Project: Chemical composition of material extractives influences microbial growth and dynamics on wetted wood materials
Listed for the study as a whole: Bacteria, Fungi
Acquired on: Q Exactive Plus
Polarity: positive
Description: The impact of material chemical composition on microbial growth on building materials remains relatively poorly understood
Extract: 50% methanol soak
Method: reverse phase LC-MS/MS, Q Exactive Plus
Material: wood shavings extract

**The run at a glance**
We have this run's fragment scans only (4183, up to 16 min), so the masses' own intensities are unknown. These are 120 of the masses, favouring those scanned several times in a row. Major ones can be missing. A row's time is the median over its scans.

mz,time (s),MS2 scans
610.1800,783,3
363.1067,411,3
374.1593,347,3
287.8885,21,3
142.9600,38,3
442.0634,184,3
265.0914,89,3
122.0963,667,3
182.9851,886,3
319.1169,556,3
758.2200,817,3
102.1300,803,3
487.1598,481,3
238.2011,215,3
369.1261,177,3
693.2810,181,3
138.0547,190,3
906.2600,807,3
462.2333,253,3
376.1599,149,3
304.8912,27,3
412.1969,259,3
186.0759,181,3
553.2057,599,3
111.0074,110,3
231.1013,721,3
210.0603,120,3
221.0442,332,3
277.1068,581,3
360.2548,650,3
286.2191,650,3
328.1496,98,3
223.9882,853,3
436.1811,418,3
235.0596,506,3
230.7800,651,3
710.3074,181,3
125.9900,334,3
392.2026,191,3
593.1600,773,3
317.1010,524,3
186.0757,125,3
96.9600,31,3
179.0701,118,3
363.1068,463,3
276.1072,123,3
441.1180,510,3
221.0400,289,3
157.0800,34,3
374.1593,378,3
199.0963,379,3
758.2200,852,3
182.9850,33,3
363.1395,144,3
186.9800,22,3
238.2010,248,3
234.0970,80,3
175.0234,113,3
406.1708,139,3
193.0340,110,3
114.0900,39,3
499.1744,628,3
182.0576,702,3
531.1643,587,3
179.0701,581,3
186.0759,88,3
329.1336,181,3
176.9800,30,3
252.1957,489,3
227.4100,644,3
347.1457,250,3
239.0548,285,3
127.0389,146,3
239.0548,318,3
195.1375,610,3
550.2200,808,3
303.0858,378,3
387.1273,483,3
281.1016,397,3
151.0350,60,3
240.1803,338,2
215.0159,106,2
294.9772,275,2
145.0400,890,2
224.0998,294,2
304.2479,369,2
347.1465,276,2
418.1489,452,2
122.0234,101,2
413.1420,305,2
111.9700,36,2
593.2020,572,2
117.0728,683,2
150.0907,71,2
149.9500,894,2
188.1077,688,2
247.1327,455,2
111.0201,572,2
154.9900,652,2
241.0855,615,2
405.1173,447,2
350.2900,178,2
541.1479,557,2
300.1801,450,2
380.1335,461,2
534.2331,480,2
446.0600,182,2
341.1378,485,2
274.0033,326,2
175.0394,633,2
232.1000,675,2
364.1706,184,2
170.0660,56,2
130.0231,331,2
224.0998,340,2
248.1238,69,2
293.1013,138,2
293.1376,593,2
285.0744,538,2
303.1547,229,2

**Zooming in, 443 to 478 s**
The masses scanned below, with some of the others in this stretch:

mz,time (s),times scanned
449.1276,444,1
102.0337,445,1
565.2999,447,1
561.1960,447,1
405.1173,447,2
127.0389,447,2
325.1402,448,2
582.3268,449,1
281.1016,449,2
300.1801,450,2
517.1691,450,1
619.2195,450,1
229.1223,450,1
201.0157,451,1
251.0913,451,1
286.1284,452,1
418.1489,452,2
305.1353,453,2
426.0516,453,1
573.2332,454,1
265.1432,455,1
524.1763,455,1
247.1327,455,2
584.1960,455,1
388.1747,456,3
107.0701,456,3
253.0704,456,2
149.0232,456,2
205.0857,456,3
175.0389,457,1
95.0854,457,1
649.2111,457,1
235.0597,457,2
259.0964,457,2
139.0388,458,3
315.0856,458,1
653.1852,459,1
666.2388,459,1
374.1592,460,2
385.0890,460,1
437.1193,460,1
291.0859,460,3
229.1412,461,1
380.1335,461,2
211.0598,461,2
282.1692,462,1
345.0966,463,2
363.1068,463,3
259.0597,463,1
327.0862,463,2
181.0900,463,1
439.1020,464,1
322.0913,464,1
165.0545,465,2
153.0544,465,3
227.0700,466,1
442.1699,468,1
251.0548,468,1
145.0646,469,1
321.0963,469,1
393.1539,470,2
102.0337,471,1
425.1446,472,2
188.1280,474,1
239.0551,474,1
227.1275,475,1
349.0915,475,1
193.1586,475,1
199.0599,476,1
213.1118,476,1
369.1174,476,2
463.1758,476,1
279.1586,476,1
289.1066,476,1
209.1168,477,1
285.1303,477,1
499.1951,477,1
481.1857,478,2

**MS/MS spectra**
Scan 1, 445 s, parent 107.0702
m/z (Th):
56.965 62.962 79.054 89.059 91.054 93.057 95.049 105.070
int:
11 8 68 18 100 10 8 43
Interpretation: The ion is C4H11O3+. Some main peaks are unassigned, so the spectrum may be mixed.

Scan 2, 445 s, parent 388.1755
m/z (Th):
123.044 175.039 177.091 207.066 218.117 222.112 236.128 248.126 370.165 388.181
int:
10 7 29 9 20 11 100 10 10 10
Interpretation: Ion C21H26NO6+, likely [M+H]+ of C21H25NO6; structure open. (p = 0.86).
Assigned peaks: 123.044 C7H7O2+; 175.039 C10H7O3+; 177.091 C11H13O2+; 207.066 C11H11O4+; 218.117 C13H16NO2+; 222.112 C12H16NO3+; 236.128 C13H18NO3+; 248.126 C14H18NO3+; 370.165 C21H24NO5+ (H2O lost)

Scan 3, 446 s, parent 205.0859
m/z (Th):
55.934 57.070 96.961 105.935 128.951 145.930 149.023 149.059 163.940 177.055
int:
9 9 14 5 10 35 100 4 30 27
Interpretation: Tentatively Monobutyl phthalate, CCCCOC(=O)c1ccccc1C(=O)O (C12H14O4, [M+H-H2O]+). (p = 0.58). Likely class: Benzene and substituted derivatives.
Candidates for C12H14O4 [M+H-H2O]+, with the chance of each: Monobutyl phthalate, CCCCOC(=O)c1ccccc1C(=O)O, p=58%; none of these, p=42%
Assigned peaks: 57.070 C4H9+; 149.023 C8H5O3+ (C4H8 lost); 177.055 C10H9O3+ (C2H4 lost)

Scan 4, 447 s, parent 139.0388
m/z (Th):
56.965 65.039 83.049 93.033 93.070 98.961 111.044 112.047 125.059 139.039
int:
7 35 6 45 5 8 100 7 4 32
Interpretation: Tentatively 3,4-Dihydroxybenzaldehyde, O=Cc1ccc(O)c(O)c1 (C7H6O3, [M+H]+). (p = 0.60).
Candidates for C7H6O3 [M+H]+, with the chance of each: 3,4-Dihydroxybenzaldehyde, O=Cc1ccc(O)c(O)c1, p=60%; 2,3-Dihydroxybenzaldehyde, O=Cc1cccc(O)c1O, p=6%; 2,5-Dihydroxybenzaldehyde, O=Cc1cc(O)ccc1O, p=4%; none of these, p=30%
Assigned peaks: 65.039 C5H5+ (C2H2O3 lost); 83.049 C5H7O+ (C2O2 lost); 93.033 C6H5O+ (CH2O2 lost); 111.044 C6H7O2+ (CO lost); 139.039 precursor

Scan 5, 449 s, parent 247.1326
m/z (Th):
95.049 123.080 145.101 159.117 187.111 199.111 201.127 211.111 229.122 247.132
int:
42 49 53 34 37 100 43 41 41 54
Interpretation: The ion is C15H19O3+. (p = 1.00).
Assigned peaks: 95.049 C6H7O+; 123.080 C8H11O+; 145.101 C11H13+; 159.117 C12H15+ (C3H4O3 lost); 187.111 C13H15O+ (C2H4O2 lost); 199.111 C14H15O+ (CH4O2 lost); 201.127 C14H17O+ (CH2O2 lost); 211.111 C15H15O+ (2 H2O lost); 229.122 C15H17O2+ (H2O lost); 247.132 precursor

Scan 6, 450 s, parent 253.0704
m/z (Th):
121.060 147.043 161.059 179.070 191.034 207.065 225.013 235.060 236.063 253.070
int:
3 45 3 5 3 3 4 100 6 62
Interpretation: Ion formula probably C12H13O6+. Another ion of the same compound would help confirm this. (p = 0.87).
Assigned peaks: 147.043 C9H7O2+; 179.070 C10H11O3+ (C2H2O3 lost); 235.060 C12H11O5+ (H2O lost); 253.070 precursor

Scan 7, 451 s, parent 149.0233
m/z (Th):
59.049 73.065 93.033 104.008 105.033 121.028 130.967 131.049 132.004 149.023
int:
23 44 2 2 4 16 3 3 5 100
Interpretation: Ion formula probably C8H5O3+. A better scan would help confirm this.

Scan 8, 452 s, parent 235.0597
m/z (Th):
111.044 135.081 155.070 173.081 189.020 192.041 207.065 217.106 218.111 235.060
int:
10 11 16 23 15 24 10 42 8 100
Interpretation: Ion C12H11O5+, likely [M+H]+ of C12H10O5; structure open.

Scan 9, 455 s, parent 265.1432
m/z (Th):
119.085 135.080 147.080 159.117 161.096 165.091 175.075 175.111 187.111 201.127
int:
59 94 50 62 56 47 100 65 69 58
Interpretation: The ion is C15H21O4+. (p = 1.00).
Assigned peaks: 119.085 C9H11+; 135.080 C9H11O+; 147.080 C10H11O+; 159.117 C12H15+; 161.096 C11H13O+; 165.091 C10H13O2+; 175.075 C11H11O2+ (C4H10O2 lost); 175.111 C12H15O+ (C3H6O3 lost); 187.111 C13H15O+ (C2H6O3 lost); 201.127 C14H17O+ (CH2O2 + H2O lost)

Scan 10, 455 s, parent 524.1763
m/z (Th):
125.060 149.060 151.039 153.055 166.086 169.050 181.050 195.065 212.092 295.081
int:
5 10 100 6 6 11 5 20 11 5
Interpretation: Ion formula probably C24H30NO12+. (p = 0.89).
Assigned peaks: 125.060 C7H9O2+; 149.060 C9H9O2+; 151.039 C8H7O3+; 153.055 C8H9O3+; 166.086 C9H12NO2+; 169.050 C8H9O4+; 181.050 C9H9O4+; 195.065 C10H11O4+; 212.092 C10H14NO4+; 295.081 C14H15O7+

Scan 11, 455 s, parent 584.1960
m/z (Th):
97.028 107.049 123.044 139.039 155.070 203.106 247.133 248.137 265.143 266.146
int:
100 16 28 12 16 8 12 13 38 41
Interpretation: Ion formula probably C26H34NO14+. (p = 0.58).
Assigned peaks: 97.028 C5H5O2+; 107.049 C7H7O+; 123.044 C7H7O2+; 139.039 C7H7O3+; 155.070 C8H11O3+; 203.106 C13H15O2+; 247.133 C15H19O3+; 265.143 C15H21O4+

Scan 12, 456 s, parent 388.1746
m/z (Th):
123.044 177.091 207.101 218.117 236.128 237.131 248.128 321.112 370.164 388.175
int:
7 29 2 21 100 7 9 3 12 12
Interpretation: Ion C21H26NO6+, likely [M+H]+ of C21H25NO6; structure open. (p = 0.89).
Assigned peaks: 123.044 C7H7O2+; 177.091 C11H13O2+; 218.117 C13H16NO2+; 236.128 C13H18NO3+; 248.128 C14H18NO3+; 370.164 C21H24NO5+ (H2O lost); 388.175 precursor

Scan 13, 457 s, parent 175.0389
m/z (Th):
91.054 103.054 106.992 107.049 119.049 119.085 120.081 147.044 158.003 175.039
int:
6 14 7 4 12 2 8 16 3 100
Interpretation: Losses from the precursor: CO to 147.044. Tentative formulas, best first: C10H7O3+ 0.55. If right, neutral C10H6O3, [M+H]+. If C10H7O3+: fragments: 147.044 C9H7O2+, 119.049 C8H7O+, 103.054 C8H7+, 91.054 C7H7+.

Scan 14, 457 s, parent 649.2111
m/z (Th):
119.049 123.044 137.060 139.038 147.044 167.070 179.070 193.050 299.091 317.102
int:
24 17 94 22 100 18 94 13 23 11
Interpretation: Tentatively COc1cc(C(c2c(O)cc(O)c3c2OC(c2ccc(O)c(O)c2)C(O)C3)C(CO)OC2OC(CO)C(O)C(O)C2O)ccc1O or a related isomer (C31H36O15, [M+H]+). (p = 0.51).
Assigned peaks: 119.049 C8H7O+; 123.044 C7H7O2+; 137.060 C8H9O2+; 139.038 C7H7O3+; 147.044 C9H7O2+; 167.070 C9H11O3+; 179.070 C10H11O3+; 193.050 C10H9O4+; 299.091 C17H15O5+; 317.102 C17H17O6+

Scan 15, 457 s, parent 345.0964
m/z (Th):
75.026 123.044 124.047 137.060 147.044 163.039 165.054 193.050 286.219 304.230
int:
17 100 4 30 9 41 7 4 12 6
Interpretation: Ion C18H17O7+, likely [M+H]+ of C18H16O7; structure open. (p = 0.86).
Assigned peaks: 123.044 C7H7O2+; 137.060 C8H9O2+; 147.044 C9H7O2+; 163.039 C9H7O3+; 165.054 C9H9O3+; 193.050 C10H9O4+

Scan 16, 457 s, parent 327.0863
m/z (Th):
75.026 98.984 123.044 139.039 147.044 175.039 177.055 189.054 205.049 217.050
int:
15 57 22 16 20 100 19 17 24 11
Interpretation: The ion is C18H15O6+. (p = 1.00).
Assigned peaks: 123.044 C7H7O2+; 139.039 C7H7O3+; 147.044 C9H7O2+; 175.039 C10H7O3+; 177.055 C10H9O3+; 189.054 C11H9O3+; 205.049 C11H9O4+; 217.050 C12H9O4+

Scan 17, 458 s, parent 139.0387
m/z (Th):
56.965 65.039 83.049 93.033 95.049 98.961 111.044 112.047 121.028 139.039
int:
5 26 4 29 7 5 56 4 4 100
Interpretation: The ion is C7H7O3+. (p = 1.00).
Assigned peaks: 65.039 C5H5+ (C2H2O3 lost); 83.049 C5H7O+ (C2O2 lost); 93.033 C6H5O+ (CH2O2 lost); 95.049 C6H7O+ (CO2 lost); 111.044 C6H7O2+ (CO lost); 121.028 C7H5O2+ (H2O lost); 139.039 precursor

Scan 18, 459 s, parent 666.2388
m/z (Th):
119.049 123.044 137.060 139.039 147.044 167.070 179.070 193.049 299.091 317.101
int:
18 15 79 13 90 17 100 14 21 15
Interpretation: Elutes with scan 14, and together they fit one molecule, C31H36O15, as [M+H]+ there and [M+NH4]+ here. So this ion is probably C31H40NO15+.
Assigned peaks: 119.049 C8H7O+; 123.044 C7H7O2+; 137.060 C8H9O2+; 139.039 C7H7O3+; 147.044 C9H7O2+; 167.070 C9H11O3+; 179.070 C10H11O3+; 193.049 C10H9O4+; 299.091 C17H15O5+; 317.101 C17H17O6+

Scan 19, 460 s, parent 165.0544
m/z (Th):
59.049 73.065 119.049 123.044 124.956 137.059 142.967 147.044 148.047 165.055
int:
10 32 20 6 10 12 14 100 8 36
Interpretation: The ion is C9H9O3+. (p = 1.00).
Assigned peaks: 119.049 C8H7O+ (CH2O2 lost); 123.044 C7H7O2+ (C2H2O lost); 137.059 C8H9O2+ (CO lost); 147.044 C9H7O2+ (H2O lost); 165.055 precursor

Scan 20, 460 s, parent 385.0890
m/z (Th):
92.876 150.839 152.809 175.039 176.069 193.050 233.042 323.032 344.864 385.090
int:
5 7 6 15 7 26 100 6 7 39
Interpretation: Ion formula probably C18H18NaO8+. (p = 0.52).
Assigned peaks: 175.039 C10H7O3+; 193.050 C10H9O4+; 233.042 C10H10NaO5+; 385.090 precursor

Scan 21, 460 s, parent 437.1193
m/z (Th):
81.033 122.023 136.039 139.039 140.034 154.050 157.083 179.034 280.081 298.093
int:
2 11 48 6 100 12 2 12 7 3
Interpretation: Ion formula probably C22H22NaO8+. Another ion of the same compound would help confirm this. Some main peaks are unassigned, so the spectrum may be mixed.

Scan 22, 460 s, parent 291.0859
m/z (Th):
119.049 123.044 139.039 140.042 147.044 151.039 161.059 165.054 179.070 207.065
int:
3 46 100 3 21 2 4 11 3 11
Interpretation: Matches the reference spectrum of epicatechin. Formula C15H14O6, ion [M+H]+, structure Oc1cc(O)c2c(c1)OC(c1ccc(O)c(O)c1)C(O)C2. Ambiguous: 3`,4,4`,5,7-Pentahydroxyflavan (Oc1cc(O)c2c(c1)OC(c1ccc(O)c(O)c1)CC2O) fits too. Class: Phenylpropanoids and polyketides / Flavonoids.
Assigned peaks: 119.049 C8H7O+; 123.044 C7H7O2+; 139.039 C7H7O3+; 147.044 C9H7O2+; 151.039 C8H7O3+; 161.059 C10H9O2+; 165.054 C9H9O3+; 179.070 C10H11O3+; 207.065 C11H11O4+ (C4H4O2 lost)

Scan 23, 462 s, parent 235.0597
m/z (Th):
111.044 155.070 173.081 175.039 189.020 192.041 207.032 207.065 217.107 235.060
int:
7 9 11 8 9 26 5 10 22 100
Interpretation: Ion C12H11O5+, likely [M+H]+ of C12H10O5; structure open.

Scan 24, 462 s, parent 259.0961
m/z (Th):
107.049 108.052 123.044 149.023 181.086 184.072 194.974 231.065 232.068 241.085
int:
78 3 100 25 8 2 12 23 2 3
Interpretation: Ion C15H15O4+, likely [M+H]+ of C15H14O4; structure open. (p = 0.91).
Candidates for C15H14O4 [M+H]+, with the chance of each: Guibourtinidol, Oc1ccc(C2Oc3cc(O)ccc3CC2O)cc1, p=25%; tetrahydrodaidzein, Oc1ccc(C2COc3cc(O)ccc3C2O)cc1, p=6%; none of these, p=69%
Assigned peaks: 107.049 C7H7O+; 123.044 C7H7O2+; 149.023 C8H5O3+; 231.065 C13H11O4+ (C2H4 lost)

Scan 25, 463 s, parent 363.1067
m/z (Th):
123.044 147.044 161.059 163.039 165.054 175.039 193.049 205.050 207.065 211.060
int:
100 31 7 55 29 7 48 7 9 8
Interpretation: Ion C18H19O8+, likely [M+H]+ of C18H18O8; structure open. (p = 0.96).
Candidates for C18H18O8 [M+H]+, with the chance of each: O=C(O)CCc1c(O)cc(O)c2c1OC(c1ccc(O)c(O)c1)C(O)C2 (in silico), p=9%; COC(=O)Cc1c(O)cc(O)c2c1OC(c1ccc(O)c(O)c1)C(O)C2, p=6%; none of these, p=85%
Assigned peaks: 123.044 C7H7O2+; 147.044 C9H7O2+; 161.059 C10H9O2+; 163.039 C9H7O3+; 165.054 C9H9O3+; 175.039 C10H7O3+; 193.049 C10H9O4+; 205.050 C11H9O4+; 207.065 C11H11O4+; 211.060 C10H11O5+

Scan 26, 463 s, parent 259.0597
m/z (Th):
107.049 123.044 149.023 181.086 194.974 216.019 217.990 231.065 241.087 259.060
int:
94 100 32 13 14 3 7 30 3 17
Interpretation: The ion is C14H11O5+. (p = 0.92).
Assigned peaks: 107.049 C7H7O+; 123.044 C7H7O2+; 149.023 C8H5O3+; 231.065 C13H11O4+ (CO lost); 259.060 precursor

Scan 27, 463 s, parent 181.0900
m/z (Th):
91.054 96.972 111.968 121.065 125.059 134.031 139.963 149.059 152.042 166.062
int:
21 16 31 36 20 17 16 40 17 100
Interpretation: No confident match or formula.

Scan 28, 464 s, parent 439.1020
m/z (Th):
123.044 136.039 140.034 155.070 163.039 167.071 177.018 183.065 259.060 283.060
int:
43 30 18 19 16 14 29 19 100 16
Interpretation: Ion formula probably C23H19O9+. (p = 0.53).
Assigned peaks: 123.044 C7H7O2+; 155.070 C8H11O3+; 163.039 C9H7O3+; 167.071 C9H11O3+; 177.018 C9H5O4+; 183.065 C9H11O4+; 259.060 C14H11O5+; 283.060 C16H11O5+

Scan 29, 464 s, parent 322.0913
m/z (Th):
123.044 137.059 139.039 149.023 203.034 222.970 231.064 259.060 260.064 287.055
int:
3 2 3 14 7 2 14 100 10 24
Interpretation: Ion C15H16NO7+, likely [M+NH4]+ of C15H12O7; structure open. (p = 0.97).
Candidates for C15H12O7 [M+NH4]+, with the chance of each: alphitonin, O=C1c2c(O)cc(O)cc2OC1(O)Cc1ccc(O)c(O)c1, p=10%; none of these, p=90%
Assigned peaks: 149.023 C8H5O3+; 203.034 C11H7O4+; 231.064 C13H11O4+ (C2H5NO3 lost); 259.060 C14H11O5+ (CH5NO2 lost); 287.055 C15H11O6+ (H2O + NH3 lost)

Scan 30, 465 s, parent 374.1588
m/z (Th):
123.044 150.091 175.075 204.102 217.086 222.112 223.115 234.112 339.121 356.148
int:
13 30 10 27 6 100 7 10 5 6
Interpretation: Ion C20H24NO6+, likely [M+H]+ of C20H23NO6; structure open. (p = 0.98). Likely class: Flavonoids.
Candidates for C20H23NO6 [M+H]+, with the chance of each: Oc1ccc(C2Oc3cc(O)c(C4CCCCN4)c(O)c3CC2O)cc1O (in silico), p=8%; Oc1ccc(C2Oc3c(c(O)cc(O)c3C3CCCCN3)CC2O)cc1O (in silico), p=4%; none of these, p=88%
Assigned peaks: 123.044 C7H7O2+; 150.091 C9H12NO+; 175.075 C11H11O2+; 204.102 C12H14NO2+; 217.086 C13H13O3+; 222.112 C12H16NO3+; 234.112 C13H16NO3+; 339.121 C20H19O5+ (H2O + NH3 lost); 356.148 C20H22NO5+ (H2O lost)

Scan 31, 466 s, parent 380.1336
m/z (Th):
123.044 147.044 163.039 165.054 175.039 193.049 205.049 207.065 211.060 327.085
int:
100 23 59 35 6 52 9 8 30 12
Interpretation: Comes out with scan 25, and the two masses fit one molecule, C18H18O8, as [M+H]+ there and [M+NH4]+ here. The ion is then C18H22NO8+.
Assigned peaks: 123.044 C7H7O2+; 147.044 C9H7O2+; 163.039 C9H7O3+; 165.054 C9H9O3+; 175.039 C10H7O3+; 193.049 C10H9O4+; 205.049 C11H9O4+; 207.065 C11H11O4+; 211.060 C10H11O5+; 327.085 C18H15O6+ (2 H2O + NH3 lost)

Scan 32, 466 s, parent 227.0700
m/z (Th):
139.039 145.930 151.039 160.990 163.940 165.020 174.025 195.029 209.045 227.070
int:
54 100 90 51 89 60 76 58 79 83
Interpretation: Ion formula probably C12H12NaO3+. Another ion of the same compound would help confirm this. Some main peaks are unassigned, so the spectrum may be mixed.

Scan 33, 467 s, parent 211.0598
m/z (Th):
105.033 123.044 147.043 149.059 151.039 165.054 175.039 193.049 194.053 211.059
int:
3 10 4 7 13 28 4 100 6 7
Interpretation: The ion is C10H11O5+. (p = 1.00).
Assigned peaks: 123.044 C7H7O2+ (C3H4O3 lost); 149.059 C9H9O2+ (CH2O3 lost); 151.039 C8H7O3+ (C2H4O2 lost); 165.054 C9H9O3+ (CH2O2 lost); 193.049 C10H9O4+ (H2O lost); 211.059 precursor

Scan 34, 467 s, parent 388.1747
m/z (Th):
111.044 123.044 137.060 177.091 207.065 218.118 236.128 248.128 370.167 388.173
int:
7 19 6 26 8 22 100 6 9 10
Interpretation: Ion C21H26NO6+, likely [M+H]+ of C21H25NO6; structure open. (p = 0.87).
Assigned peaks: 111.044 C6H7O2+; 123.044 C7H7O2+; 137.060 C8H9O2+; 177.091 C11H13O2+; 207.065 C11H11O4+; 218.118 C13H16NO2+; 236.128 C13H18NO3+; 248.128 C14H18NO3+; 370.167 C21H24NO5+ (H2O lost); 388.173 precursor

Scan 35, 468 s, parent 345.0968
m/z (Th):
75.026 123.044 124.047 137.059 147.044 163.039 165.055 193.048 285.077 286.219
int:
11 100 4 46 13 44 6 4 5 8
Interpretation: Ion C18H17O7+, likely [M+H]+ of C18H16O7; structure open. (p = 0.85).
Assigned peaks: 123.044 C7H7O2+; 137.059 C8H9O2+; 147.044 C9H7O2+; 163.039 C9H7O3+; 165.055 C9H9O3+; 193.048 C10H9O4+; 285.077 C16H13O5+ (C2H4O2 lost)

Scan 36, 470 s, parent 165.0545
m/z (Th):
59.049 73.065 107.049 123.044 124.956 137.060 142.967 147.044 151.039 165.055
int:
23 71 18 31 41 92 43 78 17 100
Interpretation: The ion is C9H9O3+. (p = 1.00).
Assigned peaks: 107.049 C7H7O+ (C2H2O2 lost); 123.044 C7H7O2+ (C2H2O lost); 137.060 C8H9O2+ (CO lost); 147.044 C9H7O2+ (H2O lost); 151.039 C8H7O3+ (CH2 lost); 165.055 precursor

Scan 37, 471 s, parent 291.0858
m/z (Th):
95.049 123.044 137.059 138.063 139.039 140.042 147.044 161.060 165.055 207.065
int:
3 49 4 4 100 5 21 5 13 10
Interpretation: epicatechin, C15H14O6, [M+H]+, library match (level 2). SMILES Oc1cc(O)c2c(c1)OC(c1ccc(O)c(O)c1)C(O)C2 Alternative with the same formula: 3`,4,4`,5,7-Pentahydroxyflavan (Oc1cc(O)c2c(c1)OC(c1ccc(O)c(O)c1)CC2O). Belongs to Phenylpropanoids and polyketides / Flavonoids.
Assigned peaks: 95.049 C6H7O+; 123.044 C7H7O2+; 139.039 C7H7O3+; 147.044 C9H7O2+; 161.060 C10H9O2+; 165.055 C9H9O3+; 207.065 C11H11O4+ (C4H4O2 lost)

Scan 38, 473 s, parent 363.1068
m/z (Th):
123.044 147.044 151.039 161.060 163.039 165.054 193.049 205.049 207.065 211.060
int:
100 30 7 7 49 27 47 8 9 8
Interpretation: Ion C18H19O8+, likely [M+H]+ of C18H18O8; structure open. (p = 0.96).
Candidates for C18H18O8 [M+H]+, with the chance of each: O=C(O)CCc1c(O)cc(O)c2c1OC(c1ccc(O)c(O)c1)C(O)C2 (in silico), p=9%; COC(=O)Cc1c(O)cc(O)c2c1OC(c1ccc(O)c(O)c1)C(O)C2, p=6%; none of these, p=85%
Assigned peaks: 123.044 C7H7O2+; 147.044 C9H7O2+; 151.039 C8H7O3+; 161.060 C10H9O2+; 163.039 C9H7O3+; 165.054 C9H9O3+; 193.049 C10H9O4+; 205.049 C11H9O4+; 207.065 C11H11O4+; 211.060 C10H11O5+

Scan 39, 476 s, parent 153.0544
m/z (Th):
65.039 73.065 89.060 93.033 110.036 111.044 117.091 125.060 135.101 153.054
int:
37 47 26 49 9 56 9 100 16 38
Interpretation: [M+H]+ of C8H8O3. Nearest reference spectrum Vanillin, COc1cc(C=O)ccc1O; the fit is partial, so an isomer is as likely. The spectrum does not separate it from 3-Methylsalicylic acid (Cc1cccc(C(=O)O)c1O). Class: Phenols.
Assigned peaks: 65.039 C5H5+ (C3H4O3 lost); 93.033 C6H5O+ (C2H4O2 lost); 111.044 C6H7O2+ (C2H2O lost); 125.060 C7H9O2+ (CO lost); 153.054 precursor

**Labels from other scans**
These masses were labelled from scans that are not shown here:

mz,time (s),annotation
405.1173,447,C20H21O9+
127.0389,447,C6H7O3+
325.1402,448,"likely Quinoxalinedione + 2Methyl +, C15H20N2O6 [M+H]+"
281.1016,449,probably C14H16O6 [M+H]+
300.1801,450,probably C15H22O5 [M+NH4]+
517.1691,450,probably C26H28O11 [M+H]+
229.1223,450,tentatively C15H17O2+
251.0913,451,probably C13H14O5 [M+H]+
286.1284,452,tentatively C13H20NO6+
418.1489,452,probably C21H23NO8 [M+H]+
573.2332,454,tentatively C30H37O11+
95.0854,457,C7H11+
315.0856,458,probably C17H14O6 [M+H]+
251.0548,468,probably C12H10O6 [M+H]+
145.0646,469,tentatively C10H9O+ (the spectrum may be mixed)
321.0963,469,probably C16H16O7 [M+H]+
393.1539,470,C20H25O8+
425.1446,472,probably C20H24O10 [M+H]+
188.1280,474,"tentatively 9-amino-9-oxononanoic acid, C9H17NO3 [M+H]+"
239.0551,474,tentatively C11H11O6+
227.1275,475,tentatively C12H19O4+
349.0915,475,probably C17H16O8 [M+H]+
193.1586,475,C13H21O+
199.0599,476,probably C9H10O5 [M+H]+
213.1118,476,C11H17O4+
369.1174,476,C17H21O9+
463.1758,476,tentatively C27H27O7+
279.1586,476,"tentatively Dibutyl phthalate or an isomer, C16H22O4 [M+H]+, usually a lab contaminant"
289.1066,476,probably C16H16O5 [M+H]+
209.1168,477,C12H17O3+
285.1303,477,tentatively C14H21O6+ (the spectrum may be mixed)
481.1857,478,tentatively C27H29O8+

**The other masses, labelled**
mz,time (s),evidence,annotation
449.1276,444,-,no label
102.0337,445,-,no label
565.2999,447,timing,probably [2M+H]+ of the molecule that gives 300.1801 (C15H22O5)
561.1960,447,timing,probably [2M+H]+ of the molecule that gives 281.1016 (C14H16O6)
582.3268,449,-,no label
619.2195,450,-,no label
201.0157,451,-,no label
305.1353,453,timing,probably [M+Na]+ of the molecule that gives 300.1801 (C15H22O5)
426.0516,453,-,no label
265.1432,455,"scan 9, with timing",probably [M+H-H2O]+ of the molecule that gives 300.1801 (C15H22O5)
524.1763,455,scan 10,tentatively C24H30NO12+
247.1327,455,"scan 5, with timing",probably [M+H-2H2O]+ of the molecule that gives 300.1801 (C15H22O5)
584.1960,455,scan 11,tentatively C26H34NO14+
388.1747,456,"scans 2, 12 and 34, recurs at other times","probably C21H25NO6 [M+H]+ (perhaps background, or a peak's tail)"
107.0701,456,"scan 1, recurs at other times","probably C4H11O3+ (the spectrum may be mixed) (perhaps background, or a peak's tail)"
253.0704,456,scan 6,tentatively C12H13O6+
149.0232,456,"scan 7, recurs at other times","tentatively C8H5O3+ (perhaps background, or a peak's tail)"
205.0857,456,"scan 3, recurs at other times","tentatively Monobutyl phthalate, C12H14O4 [M+H-H2O]+, usually a lab contaminant (perhaps background, or a peak's tail)"
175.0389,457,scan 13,no label
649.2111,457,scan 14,"tentatively COc1cc(C(c2c(O)cc(O)c3c2OC(c2ccc(O)c(O)c2)C(O)C3)C(CO)OC2OC(CO)C(O)C(O)C2O)ccc1O or an isomer, C31H36O15 [M+H]+"
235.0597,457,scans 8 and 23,probably C12H10O5 [M+H]+
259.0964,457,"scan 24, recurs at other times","probably C15H14O4 [M+H]+ (perhaps background, or a peak's tail)"
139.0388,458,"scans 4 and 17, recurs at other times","tentatively 3,4-Dihydroxybenzaldehyde, C7H6O3 [M+H]+ (perhaps background, or a peak's tail)"
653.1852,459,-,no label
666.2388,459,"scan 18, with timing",probably [M+NH4]+ of the molecule that gives 649.2111 (C31H36O15)
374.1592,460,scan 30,probably C20H23NO6 [M+H]+
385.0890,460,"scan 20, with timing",probably [M+Na]+ of the molecule that gives 363.1068 (C18H18O8)
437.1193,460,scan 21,tentatively C22H22NaO8+ (the spectrum may be mixed)
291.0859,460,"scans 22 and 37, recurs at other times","putatively epicatechin or an isomer, C15H14O6 [M+H]+ (perhaps background, or a peak's tail)"
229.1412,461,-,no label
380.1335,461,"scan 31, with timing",probably [M+NH4]+ of the molecule that gives 363.1068 (C18H18O8)
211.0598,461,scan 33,C10H11O5+
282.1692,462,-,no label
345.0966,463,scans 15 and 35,probably C18H16O7 [M+H]+
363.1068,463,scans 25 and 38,probably C18H18O8 [M+H]+
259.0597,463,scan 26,C14H11O5+
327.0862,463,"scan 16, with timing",probably [M+H-2H2O]+ of the molecule that gives 363.1068 (C18H18O8)
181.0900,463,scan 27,no label
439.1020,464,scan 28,tentatively C23H19O9+
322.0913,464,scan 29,probably C15H12O7 [M+NH4]+
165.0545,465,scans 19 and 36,C9H9O3+
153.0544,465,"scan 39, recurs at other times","tentatively Vanillin or an isomer, C8H8O3 [M+H]+ (perhaps background, or a peak's tail)"
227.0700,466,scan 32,tentatively C12H12NaO3+ (the spectrum may be mixed)
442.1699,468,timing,probably [M+NH4]+ of the molecule that gives 425.1446 (C20H24O10)
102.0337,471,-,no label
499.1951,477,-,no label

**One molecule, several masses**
- At 449 s, 2 masses probably come from one molecule, C14H16O6: 281.1016 [M+H]+ and 561.1960 [2M+H]+.
- At 450 s, 5 masses probably come from one molecule, C15H22O5: 300.1801 [M+NH4]+, 305.1353 [M+Na]+, 265.1432 [M+H-H2O]+, 247.1327 [M+H-2H2O]+ and 565.2999 [2M+H]+.
- At 457 s, 2 masses probably come from one molecule, tentatively COc1cc(C(c2c(O)cc(O)c3c2OC(c2ccc(O)c(O)c2)C(O)C3)C(CO)OC2OC(CO)C(O)C(O)C2O)ccc1O or an isomer (C31H36O15): 649.2111 [M+H]+ and 666.2388 [M+NH4]+.
- At 463 s, 4 masses probably come from one molecule, C18H18O8: 363.1068 [M+H]+, 385.0890 [M+Na]+, 380.1335 [M+NH4]+ and 327.0862 [M+H-2H2O]+.
- At 472 s, 2 masses probably come from one molecule, C20H24O10: 425.1446 [M+H]+ and 442.1699 [M+NH4]+.